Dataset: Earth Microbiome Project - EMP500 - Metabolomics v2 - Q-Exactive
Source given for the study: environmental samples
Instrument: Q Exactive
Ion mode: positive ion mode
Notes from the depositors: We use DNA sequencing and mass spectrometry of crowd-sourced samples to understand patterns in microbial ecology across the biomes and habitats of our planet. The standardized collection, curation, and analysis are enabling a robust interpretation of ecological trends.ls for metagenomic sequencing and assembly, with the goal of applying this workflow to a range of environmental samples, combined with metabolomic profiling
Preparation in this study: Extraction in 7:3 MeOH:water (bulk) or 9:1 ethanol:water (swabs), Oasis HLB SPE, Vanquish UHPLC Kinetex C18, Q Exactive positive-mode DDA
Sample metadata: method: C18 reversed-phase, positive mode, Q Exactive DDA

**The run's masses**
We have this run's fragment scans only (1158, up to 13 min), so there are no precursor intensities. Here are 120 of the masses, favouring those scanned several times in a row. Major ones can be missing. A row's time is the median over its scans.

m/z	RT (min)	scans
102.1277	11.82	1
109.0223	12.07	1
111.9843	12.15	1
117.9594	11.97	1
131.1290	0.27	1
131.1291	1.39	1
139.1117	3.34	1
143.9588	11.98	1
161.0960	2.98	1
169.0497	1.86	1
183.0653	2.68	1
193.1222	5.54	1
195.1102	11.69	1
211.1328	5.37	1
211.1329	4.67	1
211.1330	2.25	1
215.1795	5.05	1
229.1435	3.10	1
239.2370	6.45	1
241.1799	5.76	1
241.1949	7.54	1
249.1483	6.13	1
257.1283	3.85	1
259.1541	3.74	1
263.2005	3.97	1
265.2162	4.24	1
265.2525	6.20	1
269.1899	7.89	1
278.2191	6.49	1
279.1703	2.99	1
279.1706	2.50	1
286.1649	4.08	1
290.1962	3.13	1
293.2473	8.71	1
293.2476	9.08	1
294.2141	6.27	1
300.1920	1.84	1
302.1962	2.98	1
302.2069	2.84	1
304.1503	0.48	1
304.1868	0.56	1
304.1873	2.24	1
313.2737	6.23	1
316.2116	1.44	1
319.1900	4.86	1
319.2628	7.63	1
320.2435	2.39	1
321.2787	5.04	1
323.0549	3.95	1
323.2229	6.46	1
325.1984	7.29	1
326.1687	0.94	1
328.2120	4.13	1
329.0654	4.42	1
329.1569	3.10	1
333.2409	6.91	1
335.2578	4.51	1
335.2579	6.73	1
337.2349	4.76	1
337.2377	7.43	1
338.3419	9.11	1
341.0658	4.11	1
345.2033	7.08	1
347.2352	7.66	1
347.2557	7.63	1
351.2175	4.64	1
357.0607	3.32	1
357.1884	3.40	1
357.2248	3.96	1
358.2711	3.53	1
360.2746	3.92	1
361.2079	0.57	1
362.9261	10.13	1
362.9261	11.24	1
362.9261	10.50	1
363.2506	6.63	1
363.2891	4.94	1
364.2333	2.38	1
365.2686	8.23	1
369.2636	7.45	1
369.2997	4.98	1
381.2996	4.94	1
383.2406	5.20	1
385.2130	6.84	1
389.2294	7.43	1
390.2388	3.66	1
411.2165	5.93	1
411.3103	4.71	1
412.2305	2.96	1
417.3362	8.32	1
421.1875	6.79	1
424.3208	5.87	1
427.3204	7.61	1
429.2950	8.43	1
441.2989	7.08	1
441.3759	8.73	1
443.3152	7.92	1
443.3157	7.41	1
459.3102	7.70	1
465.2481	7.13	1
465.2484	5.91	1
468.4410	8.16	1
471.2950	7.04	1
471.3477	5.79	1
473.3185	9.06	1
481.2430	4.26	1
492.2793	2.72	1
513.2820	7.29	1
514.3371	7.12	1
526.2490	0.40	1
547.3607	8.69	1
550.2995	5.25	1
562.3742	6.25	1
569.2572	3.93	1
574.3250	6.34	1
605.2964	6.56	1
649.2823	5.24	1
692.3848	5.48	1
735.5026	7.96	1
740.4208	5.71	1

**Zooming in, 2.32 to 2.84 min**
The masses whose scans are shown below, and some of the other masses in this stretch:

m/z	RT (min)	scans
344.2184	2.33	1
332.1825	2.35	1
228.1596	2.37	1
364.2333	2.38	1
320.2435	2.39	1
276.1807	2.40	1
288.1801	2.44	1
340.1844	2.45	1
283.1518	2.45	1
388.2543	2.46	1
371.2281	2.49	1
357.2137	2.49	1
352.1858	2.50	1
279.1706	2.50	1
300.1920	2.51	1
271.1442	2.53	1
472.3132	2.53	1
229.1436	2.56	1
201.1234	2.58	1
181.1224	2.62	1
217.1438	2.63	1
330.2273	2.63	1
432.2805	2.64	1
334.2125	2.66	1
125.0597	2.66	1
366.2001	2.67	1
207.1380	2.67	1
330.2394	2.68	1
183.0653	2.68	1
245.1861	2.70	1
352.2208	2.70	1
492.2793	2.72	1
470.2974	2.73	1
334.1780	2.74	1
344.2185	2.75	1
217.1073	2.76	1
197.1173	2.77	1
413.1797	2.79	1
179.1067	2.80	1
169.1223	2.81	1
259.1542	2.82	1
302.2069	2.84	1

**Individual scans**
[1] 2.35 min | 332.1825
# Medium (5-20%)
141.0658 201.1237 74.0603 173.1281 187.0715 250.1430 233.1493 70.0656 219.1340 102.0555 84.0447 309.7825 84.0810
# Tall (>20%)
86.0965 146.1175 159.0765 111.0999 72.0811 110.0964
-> Assigned ions: 159.0765 C6H11N2O3+, 146.1175 C7H16NO2+, 86.0965 C5H12N+. Ion formula probably C14H26N3O6+. (p = 0.54)

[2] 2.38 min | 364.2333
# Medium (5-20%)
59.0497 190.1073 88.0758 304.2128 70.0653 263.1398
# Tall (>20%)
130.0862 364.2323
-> Small ions: 130.0862 C6H12NO2+, 88.0758 C4H10NO+, 70.0653 C4H8N+, 59.0497 C3H7O+. Tentative formulas, best first: C17H34NO7+ 0.73.

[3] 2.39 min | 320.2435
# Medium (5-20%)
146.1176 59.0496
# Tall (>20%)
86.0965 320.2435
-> Ion formula probably C16H34NO5+. This spectrum alone may not be enough to confirm it. (p = 0.60)

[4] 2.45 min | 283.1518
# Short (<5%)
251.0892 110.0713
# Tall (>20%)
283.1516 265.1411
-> Precursor loses H2O to 265.1411. Ion formula probably C13H24NaO5+. A better scan would help confirm this. (p = 0.85)

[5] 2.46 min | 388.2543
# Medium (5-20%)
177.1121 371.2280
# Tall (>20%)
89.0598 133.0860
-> Peaks explained: 177.1121 C8H17O4+, 89.0598 C4H9O2+. C16H34O9, seen as [M+NH4]+; assigned to Octaethylene glycol, OCCOCCOCCOCCOCCOCCOCCOCCO. (p = 0.90). Class: Organooxygen compounds.
Structure candidates for C16H34O9 [M+NH4]+, most likely first:
- 0.90 Octaethylene glycol, OCCOCCOCCOCCOCCOCCOCCOCCO
- 0.10 none of these

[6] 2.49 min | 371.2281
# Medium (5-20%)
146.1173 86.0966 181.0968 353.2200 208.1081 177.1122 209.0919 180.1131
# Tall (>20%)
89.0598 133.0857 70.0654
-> Appears at about the same time as scan 5, and the two masses fit one molecule, C16H34O9, as [M+NH4]+ there and [M+H]+ here. From this scan alone: Tentative formulas, best first: C17H31N4O5+ 0.58. Top candidate: [M+H]+ of C17H30N4O5. Under C17H31N4O5+: fragment formulas: 146.1173 C7H16NO2+, 86.0966 C5H12N+, 70.0654 C4H8N+.

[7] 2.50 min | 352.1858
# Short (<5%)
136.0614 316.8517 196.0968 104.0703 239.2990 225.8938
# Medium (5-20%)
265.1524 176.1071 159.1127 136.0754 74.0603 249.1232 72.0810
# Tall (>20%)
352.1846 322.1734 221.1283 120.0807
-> Ion formula probably C17H26N3O5+. A better scan would help confirm this. (p = 0.55).
Structure candidates for C17H25N3O5 [M+H]+, most likely first:
- 0.12 Val-Ser-Phe, CC(C)C(N)C(=O)NC(CO)C(=O)NC(Cc1ccccc1)C(=O)O
- 0.88 none of these

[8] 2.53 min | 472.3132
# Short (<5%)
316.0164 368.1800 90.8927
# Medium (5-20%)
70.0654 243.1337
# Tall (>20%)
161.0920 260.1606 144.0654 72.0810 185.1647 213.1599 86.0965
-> Peaks explained: 260.1606 C11H22N3O4+, 161.0920 C6H13N2O3+, 144.0654 C6H10NO3+. Ion formula probably C22H42N5O6+. (p = 0.80)

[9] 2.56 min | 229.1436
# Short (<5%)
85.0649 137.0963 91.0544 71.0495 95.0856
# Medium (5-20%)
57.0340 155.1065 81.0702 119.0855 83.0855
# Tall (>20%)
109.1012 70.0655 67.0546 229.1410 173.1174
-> Small ions: 173.1174 C9H17O3+, 109.1012 C8H13+, 70.0655 C4H8N+, 67.0546 C5H7+, 57.0340 C3H5O+. Commonly read as 70.0655 (proline immonium), though other structures fit.

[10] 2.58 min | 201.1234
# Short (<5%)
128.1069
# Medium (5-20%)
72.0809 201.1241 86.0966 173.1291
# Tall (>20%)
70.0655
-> Precursor loses C5H7NO3 to 72.0809. Assigned product ions: 173.1291 C8H17N2O2+, 128.1069 C7H14NO+, 86.0966 C5H12N+, 72.0809 C4H10N+, 70.0655 C4H8N+. Ion C9H17N2O3+, likely [M+H]+ of C9H16N2O3; structure open. (p = 0.75)

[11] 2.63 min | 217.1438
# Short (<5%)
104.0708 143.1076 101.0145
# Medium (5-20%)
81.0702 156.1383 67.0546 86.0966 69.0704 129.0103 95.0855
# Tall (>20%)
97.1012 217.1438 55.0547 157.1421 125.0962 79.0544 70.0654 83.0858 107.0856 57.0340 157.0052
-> Small ions: 125.0962 C8H13O+, 97.1012 C7H13+, 83.0858 C6H11+, 70.0654 C4H8N+, 57.0340 C3H5O+. Commonly read as 70.0654 (proline immonium), though other structures fit.

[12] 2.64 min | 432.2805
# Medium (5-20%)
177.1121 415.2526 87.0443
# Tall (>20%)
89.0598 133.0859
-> Fragment formulas: 177.1121 C8H17O4+, 89.0598 C4H9O2+. [M+NH4]+ of C18H38O10, probably Nonaethylene glycol, OCCOCCOCCOCCOCCOCCOCCOCCOCCO. (p = 0.88). Class: Organooxygen compounds.
Structure candidates for C18H38O10 [M+NH4]+, most likely first:
- 0.88 Nonaethylene glycol, OCCOCCOCCOCCOCCOCCOCCOCCOCCO
- 0.12 none of these

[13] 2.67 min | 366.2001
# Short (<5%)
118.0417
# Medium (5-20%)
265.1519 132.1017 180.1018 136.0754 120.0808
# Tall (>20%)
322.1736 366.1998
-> Assigned product ions: 322.1736 C14H25N3NaO4+, 265.1519 C12H22N2NaO3+, 132.1017 C6H14NO2+. Ion C16H29N3NaO5+, likely [M+Na]+ of C16H29N3O5; structure open. (p = 0.77)

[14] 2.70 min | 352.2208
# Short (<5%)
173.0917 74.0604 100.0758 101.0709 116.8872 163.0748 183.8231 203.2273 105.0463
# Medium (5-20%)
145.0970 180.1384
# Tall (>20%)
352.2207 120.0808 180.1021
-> Ion C16H31N3NaO4+, likely [M+Na]+ of C16H31N3O4; structure open. A better scan would help confirm this. (p = 0.84)

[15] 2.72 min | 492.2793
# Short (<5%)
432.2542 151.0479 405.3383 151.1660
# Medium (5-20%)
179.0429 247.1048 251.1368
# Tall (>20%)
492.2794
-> Fragment formulas: 247.1048 C11H16N2NaO3+, 179.0429 C6H8N2NaO3+. Ion formula probably C22H39N5NaO6+. (p = 0.74).
Structure candidates for C22H39N5O6 [M+Na]+, most likely first:
- 0.27 Gln-Leu-Leu-Pro, CC(C)CC(NC(=O)C(N)CCC(N)=O)C(=O)NC(CC(C)C)C(=O)N1CCCC1C(=O)O
- 0.08 CCC(C)C(NC(=O)C1CCCN1C(=O)C(CCC(N)=O)NC(=O)C(N)CC(C)C)C(=O)O
- 0.65 none of these

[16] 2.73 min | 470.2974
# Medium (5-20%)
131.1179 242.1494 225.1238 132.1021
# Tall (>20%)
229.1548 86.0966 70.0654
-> Assigned product ions: 242.1494 C11H20N3O3+, 229.1548 C11H21N2O3+, 225.1238 C11H17N2O3+, 131.1179 C6H15N2O+, 86.0966 C5H12N+, 70.0654 C4H8N+. [M+H]+ of C22H39N5O6; a weak lead is CCC(C)C(NC(=O)C1CCCN1C(=O)C(CCC(N)=O)NC(=O)C(N)CC(C)C)C(=O)O or something close to it. (p = 0.52)

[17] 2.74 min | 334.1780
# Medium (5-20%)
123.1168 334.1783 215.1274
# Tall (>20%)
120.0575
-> Ion C16H29ClNO4+, likely [M+H]+ of C16H28ClNO4; structure open. (p = 0.76).
Structure candidates for C16H28ClNO4 [M+H]+, most likely first:
- 0.14 CC1(C)CC(OC(=O)CCCC(=O)O)CC(C)(C)N1CCCl (in silico)
- 0.86 none of these

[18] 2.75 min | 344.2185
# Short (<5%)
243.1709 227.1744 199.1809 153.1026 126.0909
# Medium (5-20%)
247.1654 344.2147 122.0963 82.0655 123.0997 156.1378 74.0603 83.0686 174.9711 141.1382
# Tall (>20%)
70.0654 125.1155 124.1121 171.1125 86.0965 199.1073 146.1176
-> Comes out with scan 13, and the two masses fit one molecule, C16H29N3O5, as [M+Na]+ there and [M+H]+ here. So this ion is probably C16H30N3O5+.

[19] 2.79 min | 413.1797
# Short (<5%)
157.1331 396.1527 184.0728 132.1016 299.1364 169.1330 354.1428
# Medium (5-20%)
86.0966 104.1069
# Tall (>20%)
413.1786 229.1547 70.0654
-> Small ions: 157.1331 C8H17N2O+, 132.1016 C6H14NO2+, 104.1069 C5H14NO+, 86.0966 C5H12N+, 70.0654 C4H8N+. Commonly read as 70.0654 (proline immonium), though other structures fit. Tentative formulas, best first: C19H26N4NaO5+ 0.18.

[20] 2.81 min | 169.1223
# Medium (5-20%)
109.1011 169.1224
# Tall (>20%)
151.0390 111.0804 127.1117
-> Precursor loses C2H2O to 127.1117, C2H4O2 to 109.1011. Assigned product ions: 127.1117 C8H15O+, 111.0804 C7H11O+. Composition C10H17O2+; not identified further. Some main peaks are unassigned, so the spectrum may be mixed.

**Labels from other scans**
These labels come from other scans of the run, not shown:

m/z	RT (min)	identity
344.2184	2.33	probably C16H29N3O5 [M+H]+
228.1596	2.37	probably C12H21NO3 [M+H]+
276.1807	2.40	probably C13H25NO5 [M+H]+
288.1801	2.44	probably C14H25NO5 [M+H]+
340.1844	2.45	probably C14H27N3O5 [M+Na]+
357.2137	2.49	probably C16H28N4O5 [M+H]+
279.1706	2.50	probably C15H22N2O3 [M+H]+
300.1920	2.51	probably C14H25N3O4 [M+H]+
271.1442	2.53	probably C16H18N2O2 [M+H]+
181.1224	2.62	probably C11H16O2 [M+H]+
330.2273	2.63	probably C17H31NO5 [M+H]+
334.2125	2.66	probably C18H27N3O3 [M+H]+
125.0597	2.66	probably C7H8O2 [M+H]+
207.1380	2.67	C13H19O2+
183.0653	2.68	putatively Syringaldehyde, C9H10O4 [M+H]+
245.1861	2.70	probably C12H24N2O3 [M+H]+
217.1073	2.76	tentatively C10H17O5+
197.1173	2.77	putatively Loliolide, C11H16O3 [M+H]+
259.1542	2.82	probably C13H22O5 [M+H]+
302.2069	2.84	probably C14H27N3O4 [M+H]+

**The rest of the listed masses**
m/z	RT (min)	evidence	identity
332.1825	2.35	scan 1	tentatively C14H26N3O6+
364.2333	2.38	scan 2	unassigned
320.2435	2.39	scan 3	tentatively C16H34NO5+
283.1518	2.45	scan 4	tentatively C13H24NaO5+
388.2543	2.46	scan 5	Octaethylene glycol, C16H34O9 [M+NH4]+, usually a lab contaminant
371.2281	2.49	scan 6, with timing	probably [M+H]+ of the molecule that gives 388.2543 (Octaethylene glycol), usually a lab contaminant
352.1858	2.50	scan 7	tentatively C17H26N3O5+
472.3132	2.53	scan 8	tentatively C22H42N5O6+
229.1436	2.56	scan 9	unassigned
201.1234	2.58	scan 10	probably C9H16N2O3 [M+H]+
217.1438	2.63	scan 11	unassigned
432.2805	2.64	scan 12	likely Nonaethylene glycol, C18H38O10 [M+NH4]+, usually a lab contaminant
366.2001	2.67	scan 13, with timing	probably [M+Na]+ of the molecule that gives 344.2185 (C16H29N3O5)
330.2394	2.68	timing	probably [M+H]+ of the molecule that gives 352.2208 (C16H31N3O4)
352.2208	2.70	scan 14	probably C16H31N3O4 [M+Na]+
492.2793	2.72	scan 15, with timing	probably [M+Na]+ of the molecule that gives 470.2974 (C22H39N5O6)
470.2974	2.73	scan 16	tentatively CCC(C)C(NC(=O)C1CCCN1C(=O)C(CCC(N)=O)NC(=O)C(N)CC(C)C)C(=O)O or an isomer, C22H39N5O6 [M+H]+
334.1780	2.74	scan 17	probably C16H28ClNO4 [M+H]+
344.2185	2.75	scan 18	probably C16H29N3O5 [M+H]+
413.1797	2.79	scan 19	unassigned
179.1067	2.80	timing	probably [M+H-H2O]+ of the molecule that gives 197.1173 (putatively Loliolide)
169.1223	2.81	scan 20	probably C10H17O2+ (the spectrum may be mixed)

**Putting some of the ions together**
- At 2.46 min, 2 masses probably come from one molecule, Octaethylene glycol (C16H34O9), usually a lab contaminant: 388.2543 [M+NH4]+ and 371.2281 [M+H]+.
- At 2.70 min, 2 masses probably come from one molecule, C16H31N3O4: 352.2208 [M+Na]+ and 330.2394 [M+H]+.
- At 2.73 min, 2 masses probably come from one molecule, tentatively CCC(C)C(NC(=O)C1CCCN1C(=O)C(CCC(N)=O)NC(=O)C(N)CC(C)C)C(=O)O or an isomer (C22H39N5O6): 470.2974 [M+H]+ and 492.2793 [M+Na]+.
- At 2.75 min, 2 masses probably come from one molecule, C16H29N3O5: 344.2185 [M+H]+ and 366.2001 [M+Na]+.
- At 2.77 min, 2 masses probably come from one molecule, putatively Loliolide (C11H16O3): 197.1173 [M+H]+ and 179.1067 [M+H-H2O]+.